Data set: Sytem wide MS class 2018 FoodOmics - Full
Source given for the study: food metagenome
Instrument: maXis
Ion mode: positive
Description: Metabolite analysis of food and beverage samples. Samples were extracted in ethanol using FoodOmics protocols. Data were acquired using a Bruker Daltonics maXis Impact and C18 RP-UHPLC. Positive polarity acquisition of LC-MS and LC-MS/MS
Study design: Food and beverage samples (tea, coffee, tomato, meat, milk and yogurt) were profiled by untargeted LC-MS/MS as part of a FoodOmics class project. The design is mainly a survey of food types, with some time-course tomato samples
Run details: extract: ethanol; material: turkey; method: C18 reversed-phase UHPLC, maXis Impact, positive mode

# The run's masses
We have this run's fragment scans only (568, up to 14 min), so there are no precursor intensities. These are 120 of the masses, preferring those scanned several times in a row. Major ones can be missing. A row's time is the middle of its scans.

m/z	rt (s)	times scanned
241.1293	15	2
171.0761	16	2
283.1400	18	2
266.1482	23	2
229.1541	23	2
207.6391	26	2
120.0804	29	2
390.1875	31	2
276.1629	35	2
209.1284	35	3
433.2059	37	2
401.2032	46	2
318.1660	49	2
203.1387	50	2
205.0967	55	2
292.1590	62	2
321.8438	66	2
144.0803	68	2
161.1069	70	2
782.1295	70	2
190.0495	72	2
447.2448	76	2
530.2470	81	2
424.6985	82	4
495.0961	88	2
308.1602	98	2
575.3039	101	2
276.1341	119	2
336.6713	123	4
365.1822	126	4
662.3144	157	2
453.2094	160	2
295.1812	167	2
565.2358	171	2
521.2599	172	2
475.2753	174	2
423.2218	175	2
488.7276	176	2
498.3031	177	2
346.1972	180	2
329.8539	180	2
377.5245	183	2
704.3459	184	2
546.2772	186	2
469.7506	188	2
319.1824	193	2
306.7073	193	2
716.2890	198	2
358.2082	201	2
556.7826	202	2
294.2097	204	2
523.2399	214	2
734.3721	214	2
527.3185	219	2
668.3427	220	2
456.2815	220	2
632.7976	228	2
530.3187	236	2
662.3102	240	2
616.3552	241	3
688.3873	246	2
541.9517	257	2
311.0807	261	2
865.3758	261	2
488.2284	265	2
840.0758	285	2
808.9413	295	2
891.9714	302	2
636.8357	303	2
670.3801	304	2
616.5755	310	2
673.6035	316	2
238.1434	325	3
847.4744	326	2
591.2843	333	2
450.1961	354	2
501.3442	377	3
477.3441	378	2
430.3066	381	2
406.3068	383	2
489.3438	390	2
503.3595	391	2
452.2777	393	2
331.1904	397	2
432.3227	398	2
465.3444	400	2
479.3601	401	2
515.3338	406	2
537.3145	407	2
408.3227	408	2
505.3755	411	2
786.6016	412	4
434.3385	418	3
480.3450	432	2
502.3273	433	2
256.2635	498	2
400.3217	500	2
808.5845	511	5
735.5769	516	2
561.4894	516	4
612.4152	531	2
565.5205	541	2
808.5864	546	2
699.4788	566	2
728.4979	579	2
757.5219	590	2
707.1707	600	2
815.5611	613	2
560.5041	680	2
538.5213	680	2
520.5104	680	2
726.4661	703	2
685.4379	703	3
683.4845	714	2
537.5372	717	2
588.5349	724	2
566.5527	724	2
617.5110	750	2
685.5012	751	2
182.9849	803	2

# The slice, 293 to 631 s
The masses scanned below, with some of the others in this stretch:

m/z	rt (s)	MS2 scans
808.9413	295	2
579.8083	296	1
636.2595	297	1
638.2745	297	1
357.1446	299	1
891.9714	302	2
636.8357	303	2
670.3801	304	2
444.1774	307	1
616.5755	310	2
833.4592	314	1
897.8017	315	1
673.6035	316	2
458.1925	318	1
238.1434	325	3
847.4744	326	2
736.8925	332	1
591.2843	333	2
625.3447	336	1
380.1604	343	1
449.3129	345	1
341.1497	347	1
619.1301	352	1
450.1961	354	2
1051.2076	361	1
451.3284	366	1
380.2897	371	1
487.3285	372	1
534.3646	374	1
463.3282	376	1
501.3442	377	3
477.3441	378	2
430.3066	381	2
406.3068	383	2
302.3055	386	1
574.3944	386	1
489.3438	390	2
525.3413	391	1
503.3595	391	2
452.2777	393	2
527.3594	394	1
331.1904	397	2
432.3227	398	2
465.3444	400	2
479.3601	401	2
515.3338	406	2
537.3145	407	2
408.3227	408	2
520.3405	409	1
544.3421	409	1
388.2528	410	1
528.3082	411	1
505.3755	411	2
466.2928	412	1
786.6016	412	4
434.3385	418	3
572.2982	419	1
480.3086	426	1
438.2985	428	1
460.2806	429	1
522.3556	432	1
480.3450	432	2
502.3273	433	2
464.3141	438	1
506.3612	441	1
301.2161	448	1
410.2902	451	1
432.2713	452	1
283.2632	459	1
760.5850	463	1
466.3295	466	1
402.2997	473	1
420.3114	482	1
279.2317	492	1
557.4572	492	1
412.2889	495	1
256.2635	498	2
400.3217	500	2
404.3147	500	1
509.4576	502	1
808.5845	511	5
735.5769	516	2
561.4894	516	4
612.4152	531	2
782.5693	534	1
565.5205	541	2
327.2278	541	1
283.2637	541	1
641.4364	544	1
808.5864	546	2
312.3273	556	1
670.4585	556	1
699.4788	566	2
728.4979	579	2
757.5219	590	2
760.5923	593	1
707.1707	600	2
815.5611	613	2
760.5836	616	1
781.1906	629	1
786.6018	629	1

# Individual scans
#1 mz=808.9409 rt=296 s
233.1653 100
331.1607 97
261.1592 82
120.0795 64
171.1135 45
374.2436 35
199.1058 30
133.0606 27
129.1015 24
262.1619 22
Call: Not annotated.

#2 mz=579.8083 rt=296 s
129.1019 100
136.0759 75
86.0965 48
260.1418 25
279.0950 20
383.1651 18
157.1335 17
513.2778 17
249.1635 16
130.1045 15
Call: Fragments with one fitting formula: 86.0965 C5H12N+.

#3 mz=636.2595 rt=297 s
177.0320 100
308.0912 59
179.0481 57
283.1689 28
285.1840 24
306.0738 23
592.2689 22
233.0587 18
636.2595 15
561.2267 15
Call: Losses from the precursor: CO2 to 592.2689, C2H5NO2 to 561.2267.

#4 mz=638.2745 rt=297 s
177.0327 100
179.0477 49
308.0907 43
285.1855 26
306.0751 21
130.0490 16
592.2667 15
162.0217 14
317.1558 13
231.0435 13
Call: Losses from the precursor: CH2O2 to 592.2667. Tentative formulas, best first: C26H44N3O15+, score 0.13.

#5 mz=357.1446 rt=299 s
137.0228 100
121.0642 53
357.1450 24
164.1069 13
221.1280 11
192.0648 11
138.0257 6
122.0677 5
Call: C19H21N2O5+; most likely C19H20N2O5 as [M+H]+. No structure assigned.
Candidates for C19H20N2O5 [M+H]+, with the chance of each: CC1OC(c2cccc(O)c2O)=NC1C(=O)NCCc1ccc(O)cc1 (in silico) 0.14; none of these 0.86
Annotated peaks: 357.1450 precursor; 221.1280 C12H17N2O2+; 192.0648 C10H10NO3+; 164.1069 C10H14NO+; 137.0228 C7H5O3+; 121.0642 C8H9O+

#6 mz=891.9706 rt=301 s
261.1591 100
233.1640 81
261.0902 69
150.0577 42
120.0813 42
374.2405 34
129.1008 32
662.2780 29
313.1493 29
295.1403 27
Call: Fragments with one fitting formula: 120.0813 C8H10N+.

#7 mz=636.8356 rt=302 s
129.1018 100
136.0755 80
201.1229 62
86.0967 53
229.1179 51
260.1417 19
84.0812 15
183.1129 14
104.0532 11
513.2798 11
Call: Fragments with one fitting formula: 86.0967 C5H12N+, 84.0812 C5H10N+.

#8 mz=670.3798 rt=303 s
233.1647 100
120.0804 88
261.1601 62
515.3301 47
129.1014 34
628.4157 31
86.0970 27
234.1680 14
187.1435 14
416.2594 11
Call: Fragments with one fitting formula: 120.0804 C8H10N+, 86.0970 C5H12N+.

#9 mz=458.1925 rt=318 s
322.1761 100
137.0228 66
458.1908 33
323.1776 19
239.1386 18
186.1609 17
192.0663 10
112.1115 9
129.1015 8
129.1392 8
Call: C23H28N3O7+; most likely C23H27N3O7 as [M+H]+. No structure assigned.
Candidates for C23H27N3O7 [M+H]+, with the chance of each: CC1OC(c2cccc(O)c2O)=NC1C(=O)NCCCCCNC(=O)c1cccc(O)c1O (in silico) 0.21; none of these 0.79
Annotated peaks: 458.1908 precursor; 322.1761 C16H24N3O4+; 239.1386 C12H19N2O3+; 192.0663 C10H10NO3+; 137.0228 C7H5O3+; 129.1392 C7H17N2+; 112.1115 C7H14N+

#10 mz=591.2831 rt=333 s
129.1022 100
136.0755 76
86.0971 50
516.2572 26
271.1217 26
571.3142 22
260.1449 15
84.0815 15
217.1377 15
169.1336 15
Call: Fragments with one fitting formula: 86.0971 C5H12N+, 84.0815 C5H10N+.

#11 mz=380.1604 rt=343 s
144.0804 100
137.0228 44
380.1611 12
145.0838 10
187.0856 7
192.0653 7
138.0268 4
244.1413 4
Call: C21H22N3O4+; most likely C21H21N3O4 as [M+H]+. No structure assigned.
Candidates for C21H21N3O4 [M+H]+, with the chance of each: CC1OC(c2cccc(O)c2O)=NC1C(=O)NCCc1c[nH]c2ccccc12 (in silico) 0.13; none of these 0.87
Annotated peaks: 380.1611 precursor; 192.0653 C10H10NO3+; 187.0856 C11H11N2O+; 144.0804 C10H10N+; 137.0228 C7H5O3+

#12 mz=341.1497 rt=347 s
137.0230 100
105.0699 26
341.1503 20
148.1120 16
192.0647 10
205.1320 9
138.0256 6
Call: C19H21N2O4+; most likely C19H20N2O4 as [M+H]+. No structure assigned.
Annotated peaks: 341.1503 precursor; 205.1320 C12H17N2O+; 192.0647 C10H10NO3+; 148.1120 C10H14N+; 137.0230 C7H5O3+; 105.0699 C8H9+

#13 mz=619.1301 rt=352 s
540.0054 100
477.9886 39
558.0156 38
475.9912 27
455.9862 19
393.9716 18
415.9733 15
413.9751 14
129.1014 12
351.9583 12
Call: Ion formula probably C22H28N8NaO8S2+.

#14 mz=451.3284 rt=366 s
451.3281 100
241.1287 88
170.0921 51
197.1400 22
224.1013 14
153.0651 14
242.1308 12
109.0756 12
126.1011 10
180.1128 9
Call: C24H43N4O4+; most likely C24H42N4O4 as [M+H]+. No structure assigned.
Candidates for C24H42N4O4 [M+H]+, with the chance of each: CCCCCCCCCCCCCC(=O)NCCC(=O)NC(Cc1cncn1C)C(=O)O (in silico) 0.22; none of these 0.78
Annotated peaks: 451.3281 precursor; 241.1287 C10H17N4O3+; 224.1013 C10H14N3O3+; 197.1400 C9H17N4O+; 180.1128 C9H14N3O+; 170.0921 C7H12N3O2+; 153.0651 C7H9N2O2+; 126.1011 C6H12N3+; 109.0756 C6H9N2+

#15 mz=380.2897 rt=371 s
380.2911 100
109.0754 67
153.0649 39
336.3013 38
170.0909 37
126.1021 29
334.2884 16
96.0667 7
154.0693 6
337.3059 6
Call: C21H38N3O3+; most likely C21H37N3O3 as [M+H]+. No structure assigned.
Candidates for C21H37N3O3 [M+H]+, with the chance of each: CCCCCCCCCCCCCC(=O)NC(Cc1cncn1C)C(=O)O (in silico) 0.22; none of these 0.78
Annotated peaks: 380.2911 precursor; 336.3013 C20H38N3O+; 170.0909 C7H12N3O2+; 153.0649 C7H9N2O2+; 126.1021 C6H12N3+; 109.0754 C6H9N2+

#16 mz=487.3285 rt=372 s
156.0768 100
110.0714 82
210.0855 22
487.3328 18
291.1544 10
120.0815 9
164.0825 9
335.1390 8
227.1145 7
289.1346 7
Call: C27H43N4O4+; most likely C27H42N4O4 as [M+H]+. No structure assigned. Likely class: Peptidomimetics.
Annotated peaks: 210.0855 C9H12N3O3+; 156.0768 C6H10N3O2+; 120.0815 C8H10N+; 110.0714 C5H8N3+

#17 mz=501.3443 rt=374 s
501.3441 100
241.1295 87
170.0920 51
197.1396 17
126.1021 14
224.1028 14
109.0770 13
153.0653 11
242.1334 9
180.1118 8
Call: C28H45N4O4+; most likely C28H44N4O4 as [M+H]+. No structure assigned.
Candidates for C28H44N4O4 [M+H]+, with the chance of each: CCC=CCC=CCC=CCCCCCCCC(=O)NCCC(=O)NC(Cc1cncn1C)C(=O)O (in silico) 0.23; none of these 0.77
Annotated peaks: 501.3441 precursor; 241.1295 C10H17N4O3+; 224.1028 C10H14N3O3+; 197.1396 C9H17N4O+; 180.1118 C9H14N3O+; 170.0920 C7H12N3O2+; 153.0653 C7H9N2O2+; 126.1021 C6H12N3+; 109.0770 C6H9N2+

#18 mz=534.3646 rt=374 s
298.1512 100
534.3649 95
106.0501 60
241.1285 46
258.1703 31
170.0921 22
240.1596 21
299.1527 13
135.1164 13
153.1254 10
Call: Fragments with one fitting formula: 135.1164 C10H15+, 106.0501 C3H8NO3+.

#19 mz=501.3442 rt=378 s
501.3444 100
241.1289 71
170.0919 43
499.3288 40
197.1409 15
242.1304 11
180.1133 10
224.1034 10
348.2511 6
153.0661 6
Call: C28H45N4O4+; most likely C28H44N4O4 as [M+H]+. No structure assigned. Likely class: Carboxylic acids and derivatives.
Candidates for C28H44N4O4 [M+H]+, with the chance of each: CCC=CCC=CCC=CCCCCCCCC(=O)NCCC(=O)NC(Cc1cncn1C)C(=O)O (in silico) 0.23; none of these 0.77
Annotated peaks: 501.3444 precursor; 348.2511 C21H34NO3+; 241.1289 C10H17N4O3+; 224.1034 C10H14N3O3+; 180.1133 C9H14N3O+; 170.0919 C7H12N3O2+; 153.0661 C7H9N2O2+

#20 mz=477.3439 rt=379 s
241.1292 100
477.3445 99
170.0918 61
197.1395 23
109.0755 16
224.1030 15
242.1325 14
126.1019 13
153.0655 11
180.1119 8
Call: C26H45N4O4+; most likely C26H44N4O4 as [M+H]+. No structure assigned.
Candidates for C26H44N4O4 [M+H]+, with the chance of each: CCCCCCC=CCCCCCCCC(=O)NCCC(=O)NC(Cc1cncn1C)C(=O)O (in silico) 0.22; none of these 0.78
Annotated peaks: 477.3445 precursor; 241.1292 C10H17N4O3+; 224.1030 C10H14N3O3+; 197.1395 C9H17N4O+; 180.1119 C9H14N3O+; 170.0918 C7H12N3O2+; 153.0655 C7H9N2O2+; 126.1019 C6H12N3+; 109.0755 C6H9N2+

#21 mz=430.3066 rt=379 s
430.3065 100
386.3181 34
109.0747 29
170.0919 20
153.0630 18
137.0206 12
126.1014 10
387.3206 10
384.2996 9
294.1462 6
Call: C25H40N3O3+; most likely C25H39N3O3 as [M+H]+. No structure assigned.
Annotated peaks: 430.3065 precursor; 386.3181 C24H40N3O+; 384.2996 C24H38N3O+; 170.0919 C7H12N3O2+; 126.1014 C6H12N3+; 109.0747 C6H9N2+

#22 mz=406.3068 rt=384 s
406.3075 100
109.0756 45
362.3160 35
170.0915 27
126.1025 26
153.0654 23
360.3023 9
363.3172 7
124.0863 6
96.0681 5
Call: C23H40N3O3+; most likely C23H39N3O3 as [M+H]+. No structure assigned.
Annotated peaks: 406.3075 precursor; 362.3160 C22H40N3O+; 360.3023 C22H38N3O+; 170.0915 C7H12N3O2+; 153.0654 C7H9N2O2+; 126.1025 C6H12N3+; 124.0863 C6H10N3+; 109.0756 C6H9N2+

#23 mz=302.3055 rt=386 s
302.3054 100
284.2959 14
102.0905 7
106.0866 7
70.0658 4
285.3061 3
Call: C18H40NO2+; most likely C18H39NO2 as [M+H]+. No structure assigned.
Candidates, with the chance of each: 2,2'-(Tetradecylimino)diethanol, CCCCCCCCCCCCCCN(CCO)CCO as [M+H]+ 0.35; stearic acid, CCCCCCCCCCCCCCCCCC(=O)O as [M+NH4]+ 0.03; none of these 0.62
Annotated peaks: 302.3054 precursor; 284.2959 C18H38NO+; 106.0866 C4H12NO2+; 102.0905 C5H12NO+; 70.0658 C4H8N+

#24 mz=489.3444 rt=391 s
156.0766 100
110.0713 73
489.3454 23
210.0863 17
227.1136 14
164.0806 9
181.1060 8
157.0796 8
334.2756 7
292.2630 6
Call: C27H45N4O4+; most likely C27H44N4O4 as [M+H]+. No structure assigned. Likely class: Carboxylic acids and derivatives.
Annotated peaks: 489.3454 precursor; 334.2756 C21H36NO2+; 292.2630 C19H34NO+; 227.1136 C9H15N4O3+; 210.0863 C9H12N3O3+; 164.0806 C8H10N3O+; 156.0766 C6H10N3O2+; 110.0713 C5H8N3+

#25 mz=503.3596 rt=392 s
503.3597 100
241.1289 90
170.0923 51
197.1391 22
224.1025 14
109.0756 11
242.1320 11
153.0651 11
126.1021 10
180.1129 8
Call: C28H47N4O4+; most likely C28H46N4O4 as [M+H]+. No structure assigned.
Candidates for C28H46N4O4 [M+H]+, with the chance of each: CCCCCC=CCC=CCCCCCCCC(=O)NCCC(=O)NC(Cc1cncn1C)C(=O)O (in silico) 0.22; none of these 0.78
Annotated peaks: 503.3597 precursor; 241.1289 C10H17N4O3+; 224.1025 C10H14N3O3+; 197.1391 C9H17N4O+; 180.1129 C9H14N3O+; 170.0923 C7H12N3O2+; 153.0651 C7H9N2O2+; 126.1021 C6H12N3+; 109.0756 C6H9N2+

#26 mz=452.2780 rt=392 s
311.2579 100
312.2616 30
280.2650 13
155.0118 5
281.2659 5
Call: Lipid: LPE 16:1 (C21H42NO7P, [M+H]+).
Annotated peaks: 311.2579 C19H35O3+; 280.2650 C18H34NO+

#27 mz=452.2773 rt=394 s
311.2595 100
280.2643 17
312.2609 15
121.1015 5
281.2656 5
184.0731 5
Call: The ion is C21H43NO7P+.
Annotated peaks: 311.2595 C19H35O3+; 280.2643 C18H34NO+; 184.0731 C5H15NO4P+; 121.1015 C9H13+

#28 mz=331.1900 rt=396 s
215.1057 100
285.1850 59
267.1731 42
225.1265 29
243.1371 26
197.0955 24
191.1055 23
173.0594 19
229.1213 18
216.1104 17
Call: Putatively carnosol (C20H26O4, [M+H]+): CC(C)c1cc2c(c(O)c1O)C13CCCC(C)(C)C1CC2OC3=O.
Annotated peaks: 285.1850 C19H25O2+; 267.1731 C19H23O+; 243.1371 C16H19O2+; 229.1213 C15H17O2+; 225.1265 C16H17O+; 215.1057 C14H15O2+; 197.0955 C14H13O+; 191.1055 C12H15O2+; 173.0594 C11H9O2+

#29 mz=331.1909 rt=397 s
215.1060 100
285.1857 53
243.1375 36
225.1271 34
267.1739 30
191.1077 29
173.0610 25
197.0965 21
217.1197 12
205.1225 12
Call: [M+H]+ of C20H26O4. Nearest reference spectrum carnosol, CC(C)c1cc2c(c(O)c1O)C13CCCC(C)(C)C1CC2OC3=O; the fit is partial, so an isomer is as likely.
Annotated peaks: 285.1857 C19H25O2+; 267.1739 C19H23O+; 243.1375 C16H19O2+; 225.1271 C16H17O+; 215.1060 C14H15O2+; 205.1225 C13H17O2+; 197.0965 C14H13O+; 191.1077 C12H15O2+

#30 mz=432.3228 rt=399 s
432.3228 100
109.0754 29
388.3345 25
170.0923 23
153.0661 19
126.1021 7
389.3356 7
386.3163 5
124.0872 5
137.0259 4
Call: C25H42N3O3+; most likely C25H41N3O3 as [M+H]+. No structure assigned. Likely class: Carboxylic acids and derivatives.
Annotated peaks: 432.3228 precursor; 388.3345 C24H42N3O+; 386.3163 C24H40N3O+; 170.0923 C7H12N3O2+; 153.0661 C7H9N2O2+; 126.1021 C6H12N3+; 124.0872 C6H10N3+; 109.0754 C6H9N2+

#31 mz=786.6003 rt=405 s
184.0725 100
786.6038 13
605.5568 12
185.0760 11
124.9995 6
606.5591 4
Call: [M+H]+ of PC 36:2, C44H84NO8P (rule-based lipid annotation).
Annotated peaks: 786.6038 precursor; 605.5568 C36H78O4P+; 184.0725 C5H15NO4P+; 124.9995 C2H6O4P+

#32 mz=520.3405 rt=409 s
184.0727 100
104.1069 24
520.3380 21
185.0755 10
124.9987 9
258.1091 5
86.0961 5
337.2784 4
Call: Fragments are those of a lysophosphatidylcholine. Mass fits LPC 18:2, C26H50NO7P, as [M+H]+.
Annotated peaks: 520.3380 precursor; 258.1091 C8H21NO6P+; 184.0727 C5H15NO4P+; 124.9987 C2H6O4P+; 104.1069 C5H14NO+; 86.0961 C5H12N+

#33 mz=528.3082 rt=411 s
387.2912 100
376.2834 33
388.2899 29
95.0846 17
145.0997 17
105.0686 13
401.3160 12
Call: Level 3: LPE 22:5 | C27H46NO7P | [M+H]+. The chain is known only by its carbons and double bonds.
Annotated peaks: 387.2912 C25H39O3+; 376.2834 C23H38NO3+; 145.0997 C11H13+; 105.0686 C8H9+; 95.0846 C7H11+

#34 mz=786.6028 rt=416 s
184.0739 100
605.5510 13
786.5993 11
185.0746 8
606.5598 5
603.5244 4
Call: [M+H]+ of PC 36:2, C44H84NO8P (rule-based lipid annotation).
Annotated peaks: 786.5993 precursor; 605.5510 C39H73O4+

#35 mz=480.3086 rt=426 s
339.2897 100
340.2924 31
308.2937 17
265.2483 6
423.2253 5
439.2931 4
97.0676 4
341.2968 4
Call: Level 3: LPE 18:1 | C23H46NO7P | [M+H]+. The chain is known only by its carbons and double bonds.
Annotated peaks: 339.2897 C21H39O3+; 308.2937 C20H38NO+

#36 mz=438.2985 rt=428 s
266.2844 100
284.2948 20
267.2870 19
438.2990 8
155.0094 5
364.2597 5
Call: [M+H]+ of LPE O-16:1, C21H44NO6P; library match, given at the level the spectrum supports.
Annotated peaks: 438.2990 precursor; 364.2597 C18H39NO4P+; 284.2948 C18H38NO+; 266.2844 C18H36N+; 155.0094 C3H8O5P+

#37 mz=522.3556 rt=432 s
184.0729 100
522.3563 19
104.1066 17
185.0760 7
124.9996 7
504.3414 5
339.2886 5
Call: Level 3: LPC 18:1 | C26H52NO7P | [M+H]+.
Annotated peaks: 522.3563 precursor; 504.3414 C26H51NO6P+; 339.2886 C21H39O3+; 184.0729 C5H15NO4P+; 124.9996 C2H6O4P+; 104.1066 C5H14NO+

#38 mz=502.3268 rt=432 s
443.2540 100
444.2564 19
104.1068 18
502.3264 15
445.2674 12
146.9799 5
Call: Level 3: C24H50NO6P | [M+Na]+ | LPC O-16:1 or isomer. Double-bond position and branching are not determined.
Annotated peaks: 502.3264 precursor; 445.2674 C21H43NaO6P+; 443.2540 C21H41NaO6P+; 104.1068 C5H14NO+

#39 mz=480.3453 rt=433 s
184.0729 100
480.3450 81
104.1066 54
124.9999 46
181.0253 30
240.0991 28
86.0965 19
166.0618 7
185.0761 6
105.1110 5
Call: Appears at about the same time as scan 38, and the two masses fit one molecule, C24H50NO6P, as [M+Na]+ there and [M+H]+ here. That would make the ion C24H51NO6P+.
Annotated peaks: 480.3450 precursor; 240.0991 C8H19NO5P+; 184.0729 C5H15NO4P+; 181.0253 C5H10O5P+; 166.0618 C5H13NO3P+; 124.9999 C2H6O4P+; 104.1066 C5H14NO+; 86.0965 C5H12N+

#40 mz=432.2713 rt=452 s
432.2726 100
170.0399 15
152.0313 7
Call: The ion is C23H39NNaO5+. A better scan would help confirm this.

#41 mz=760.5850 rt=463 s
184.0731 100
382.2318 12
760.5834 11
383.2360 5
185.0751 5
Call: C42H83NO8P+; most likely C42H82NO8P as [M+H]+. No structure assigned.
Annotated peaks: 760.5834 precursor; 184.0731 C5H15NO4P+

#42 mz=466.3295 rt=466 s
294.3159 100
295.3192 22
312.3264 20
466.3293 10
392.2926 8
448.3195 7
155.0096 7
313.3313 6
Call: C23H49NO6P+; most likely C23H48NO6P as [M+H]+. No structure assigned. Likely class: Glycerophospholipids.
Candidates for C23H48NO6P [M+H]+, with the chance of each: CCCCCCCCC=CCCCCCCCCNCCOP(=O)(O)OCC(O)CO (in silico) 0.09; none of these 0.91
Annotated peaks: 466.3293 precursor; 448.3195 C23H47NO5P+; 392.2926 C20H43NO4P+; 312.3264 C20H42NO+; 294.3159 C20H40N+; 155.0096 C3H8O5P+

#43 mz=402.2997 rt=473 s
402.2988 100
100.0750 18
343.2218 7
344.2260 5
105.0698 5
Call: Ion formula probably C23H41NNaO3+. This ion alone may not settle the call.
Annotated peaks: 402.2988 precursor; 343.2218 C20H32NaO3+; 105.0698 C8H9+; 100.0750 C5H10NO+

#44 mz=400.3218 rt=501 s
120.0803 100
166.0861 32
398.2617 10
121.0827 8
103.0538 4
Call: The ion is C26H42NO2+. Likely class: Carboxylic acids and derivatives.
Annotated peaks: 166.0861 C9H12NO2+; 120.0803 C8H10N+; 103.0538 C8H7+

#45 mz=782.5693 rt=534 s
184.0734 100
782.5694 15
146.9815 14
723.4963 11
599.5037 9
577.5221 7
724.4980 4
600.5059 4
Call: The ion is C42H82NNaO8P+.
Annotated peaks: 782.5694 precursor; 723.4963 C39H73NaO8P+; 146.9815 C2H5NaO4P+

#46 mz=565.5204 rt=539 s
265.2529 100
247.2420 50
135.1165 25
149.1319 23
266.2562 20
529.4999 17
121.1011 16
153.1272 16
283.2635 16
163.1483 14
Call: The ion is C36H69O4+.
Annotated peaks: 529.4999 C36H65O2+; 283.2635 C18H35O2+; 265.2529 C18H33O+; 247.2420 C18H31+; 163.1483 C12H19+; 153.1272 C10H17O+; 149.1319 C11H17+; 135.1165 C10H15+; 121.1011 C9H13+

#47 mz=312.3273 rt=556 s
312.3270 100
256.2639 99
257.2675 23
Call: C20H42NO+; most likely C20H41NO as [M+H]+. No structure assigned.
Candidates for C20H41NO [M+H]+, with the chance of each: Palmitamide, N-isobutyl-, CCCCCCCCCCCCCCCC(=O)NCC(C)C 0.09; N-butylhexadecanamide, CCCCCCCCCCCCCCCC(=O)NCCCC 0.08; none of these 0.83
Annotated peaks: 312.3270 precursor; 256.2639 C16H34NO+

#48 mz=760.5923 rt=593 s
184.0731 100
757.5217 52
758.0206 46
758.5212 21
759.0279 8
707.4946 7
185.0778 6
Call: [M+H]+ of PC 34:1, C42H82NO8P. Much of the strong signal is not assigned to this ion.

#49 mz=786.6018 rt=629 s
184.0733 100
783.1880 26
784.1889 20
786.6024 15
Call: Level 3: PC 36:2 | C44H84NO8P | [M+H]+. Sum composition; the individual chains are not resolved.
Annotated peaks: 786.6024 precursor; 184.0733 C5H15NO4P+

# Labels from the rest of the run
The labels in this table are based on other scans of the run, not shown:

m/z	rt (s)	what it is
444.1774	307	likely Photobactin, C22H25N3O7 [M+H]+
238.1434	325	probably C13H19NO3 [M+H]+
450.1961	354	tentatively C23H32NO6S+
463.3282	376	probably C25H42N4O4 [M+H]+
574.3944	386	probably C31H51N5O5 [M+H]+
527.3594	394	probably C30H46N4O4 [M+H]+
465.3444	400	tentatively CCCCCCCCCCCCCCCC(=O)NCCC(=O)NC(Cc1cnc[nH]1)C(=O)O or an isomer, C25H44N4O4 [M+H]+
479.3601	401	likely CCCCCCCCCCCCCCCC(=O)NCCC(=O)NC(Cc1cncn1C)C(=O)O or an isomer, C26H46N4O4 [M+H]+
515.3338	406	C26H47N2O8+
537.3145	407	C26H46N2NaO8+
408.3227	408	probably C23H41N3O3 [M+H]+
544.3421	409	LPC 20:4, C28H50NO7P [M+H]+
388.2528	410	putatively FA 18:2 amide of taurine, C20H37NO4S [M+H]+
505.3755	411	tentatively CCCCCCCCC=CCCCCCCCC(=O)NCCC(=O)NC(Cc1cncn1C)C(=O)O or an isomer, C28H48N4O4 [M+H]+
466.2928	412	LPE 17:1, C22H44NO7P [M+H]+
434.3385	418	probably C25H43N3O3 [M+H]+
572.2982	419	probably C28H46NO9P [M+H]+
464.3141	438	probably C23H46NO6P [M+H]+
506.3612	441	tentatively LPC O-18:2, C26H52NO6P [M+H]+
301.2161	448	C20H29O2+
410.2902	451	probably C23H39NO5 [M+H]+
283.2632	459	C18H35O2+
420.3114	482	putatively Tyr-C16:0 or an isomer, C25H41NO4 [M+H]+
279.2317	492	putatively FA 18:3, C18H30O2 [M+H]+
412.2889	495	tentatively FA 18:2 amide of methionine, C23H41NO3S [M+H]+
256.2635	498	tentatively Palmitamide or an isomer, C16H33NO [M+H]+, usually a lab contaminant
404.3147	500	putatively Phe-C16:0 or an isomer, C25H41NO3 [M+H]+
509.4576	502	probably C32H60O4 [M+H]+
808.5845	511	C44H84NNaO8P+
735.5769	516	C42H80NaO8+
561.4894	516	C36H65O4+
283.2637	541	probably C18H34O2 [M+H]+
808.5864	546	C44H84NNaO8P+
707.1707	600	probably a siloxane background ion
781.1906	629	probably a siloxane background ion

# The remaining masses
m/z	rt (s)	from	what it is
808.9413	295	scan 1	unknown
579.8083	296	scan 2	unknown
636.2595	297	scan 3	unknown
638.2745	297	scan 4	unknown
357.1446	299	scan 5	probably C19H20N2O5 [M+H]+
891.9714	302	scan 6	unknown
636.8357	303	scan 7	unknown
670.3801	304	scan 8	unknown
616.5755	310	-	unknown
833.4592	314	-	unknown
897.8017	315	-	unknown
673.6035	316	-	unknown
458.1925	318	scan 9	probably C23H27N3O7 [M+H]+
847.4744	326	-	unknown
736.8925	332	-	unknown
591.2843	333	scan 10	unknown
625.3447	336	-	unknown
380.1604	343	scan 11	probably C21H21N3O4 [M+H]+
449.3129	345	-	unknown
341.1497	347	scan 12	probably C19H20N2O4 [M+H]+
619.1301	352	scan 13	tentatively C22H28N8NaO8S2+
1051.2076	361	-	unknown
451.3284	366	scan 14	probably C24H42N4O4 [M+H]+
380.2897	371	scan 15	probably C21H37N3O3 [M+H]+
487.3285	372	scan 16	probably C27H42N4O4 [M+H]+
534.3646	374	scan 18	unknown
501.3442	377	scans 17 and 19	probably C28H44N4O4 [M+H]+
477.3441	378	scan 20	probably C26H44N4O4 [M+H]+
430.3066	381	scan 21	probably C25H39N3O3 [M+H]+
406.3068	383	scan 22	probably C23H39N3O3 [M+H]+
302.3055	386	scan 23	probably C18H39NO2 [M+H]+
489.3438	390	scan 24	probably C27H44N4O4 [M+H]+
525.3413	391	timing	probably [M+Na]+ of the molecule that gives 503.3595 (C28H46N4O4)
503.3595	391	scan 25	probably C28H46N4O4 [M+H]+
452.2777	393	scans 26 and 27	LPE 16:1, C21H42NO7P [M+H]+
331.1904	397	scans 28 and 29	putatively carnosol, C20H26O4 [M+H]+
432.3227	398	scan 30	probably C25H41N3O3 [M+H]+
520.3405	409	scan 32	LPC 18:2, C26H50NO7P [M+H]+
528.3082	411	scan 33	LPE 22:5, C27H46NO7P [M+H]+
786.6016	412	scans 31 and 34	PC 36:2, C44H84NO8P [M+H]+
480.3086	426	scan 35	LPE 18:1, C23H46NO7P [M+H]+
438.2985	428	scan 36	putatively LPE O-16:1, C21H44NO6P [M+H]+
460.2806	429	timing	probably [M+Na]+ of the molecule that gives 438.2985 (putatively LPE O-16:1)
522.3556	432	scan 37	LPC 18:1, C26H52NO7P [M+H]+
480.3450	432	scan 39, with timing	probably [M+H]+ of the molecule that gives 502.3273 (tentatively LPC O-16:1 or an isomer)
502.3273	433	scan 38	tentatively LPC O-16:1 or an isomer, C24H50NO6P [M+Na]+
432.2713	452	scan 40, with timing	probably [M+Na]+ of the molecule that gives 410.2902 (C23H39NO5)
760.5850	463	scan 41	probably C42H82NO8P [M+H]+
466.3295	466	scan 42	probably C23H48NO6P [M+H]+
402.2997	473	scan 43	tentatively C23H41NNaO3+
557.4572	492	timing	probably [2M+H]+ of the molecule that gives 279.2317 (putatively FA 18:3)
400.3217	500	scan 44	C26H42NO2+
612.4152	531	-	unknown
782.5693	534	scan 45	C42H82NNaO8P+
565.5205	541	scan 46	C36H69O4+
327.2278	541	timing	probably [M+2Na-H]+ of the molecule that gives 283.2637 (C18H34O2)
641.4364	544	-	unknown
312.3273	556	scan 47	probably C20H41NO [M+H]+
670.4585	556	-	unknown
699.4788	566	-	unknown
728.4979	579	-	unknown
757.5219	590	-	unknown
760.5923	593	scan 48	likely PC 34:1, C42H82NO8P [M+H]+ (the spectrum may be mixed)
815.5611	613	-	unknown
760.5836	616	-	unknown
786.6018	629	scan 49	PC 36:2, C44H84NO8P [M+H]+

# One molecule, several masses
- At 391 s, 2 masses probably come from one molecule, C28H46N4O4: 503.3595 [M+H]+ and 525.3413 [M+Na]+.
- At 428 s, 2 masses probably come from one molecule, putatively LPE O-16:1 (C21H44NO6P): 438.2985 [M+H]+ and 460.2806 [M+Na]+.
- At 433 s, 2 masses probably come from one molecule, tentatively LPC O-16:1 or an isomer (C24H50NO6P): 502.3273 [M+Na]+ and 480.3450 [M+H]+.
- At 451 s, 2 masses probably come from one molecule, C23H39NO5: 410.2902 [M+H]+ and 432.2713 [M+Na]+.
- At 492 s, 2 masses probably come from one molecule, putatively FA 18:3 (C18H30O2): 279.2317 [M+H]+ and 557.4572 [2M+H]+.
- At 541 s, 2 masses probably come from one molecule, C18H34O2: 283.2637 [M+H]+ and 327.2278 [M+2Na-H]+.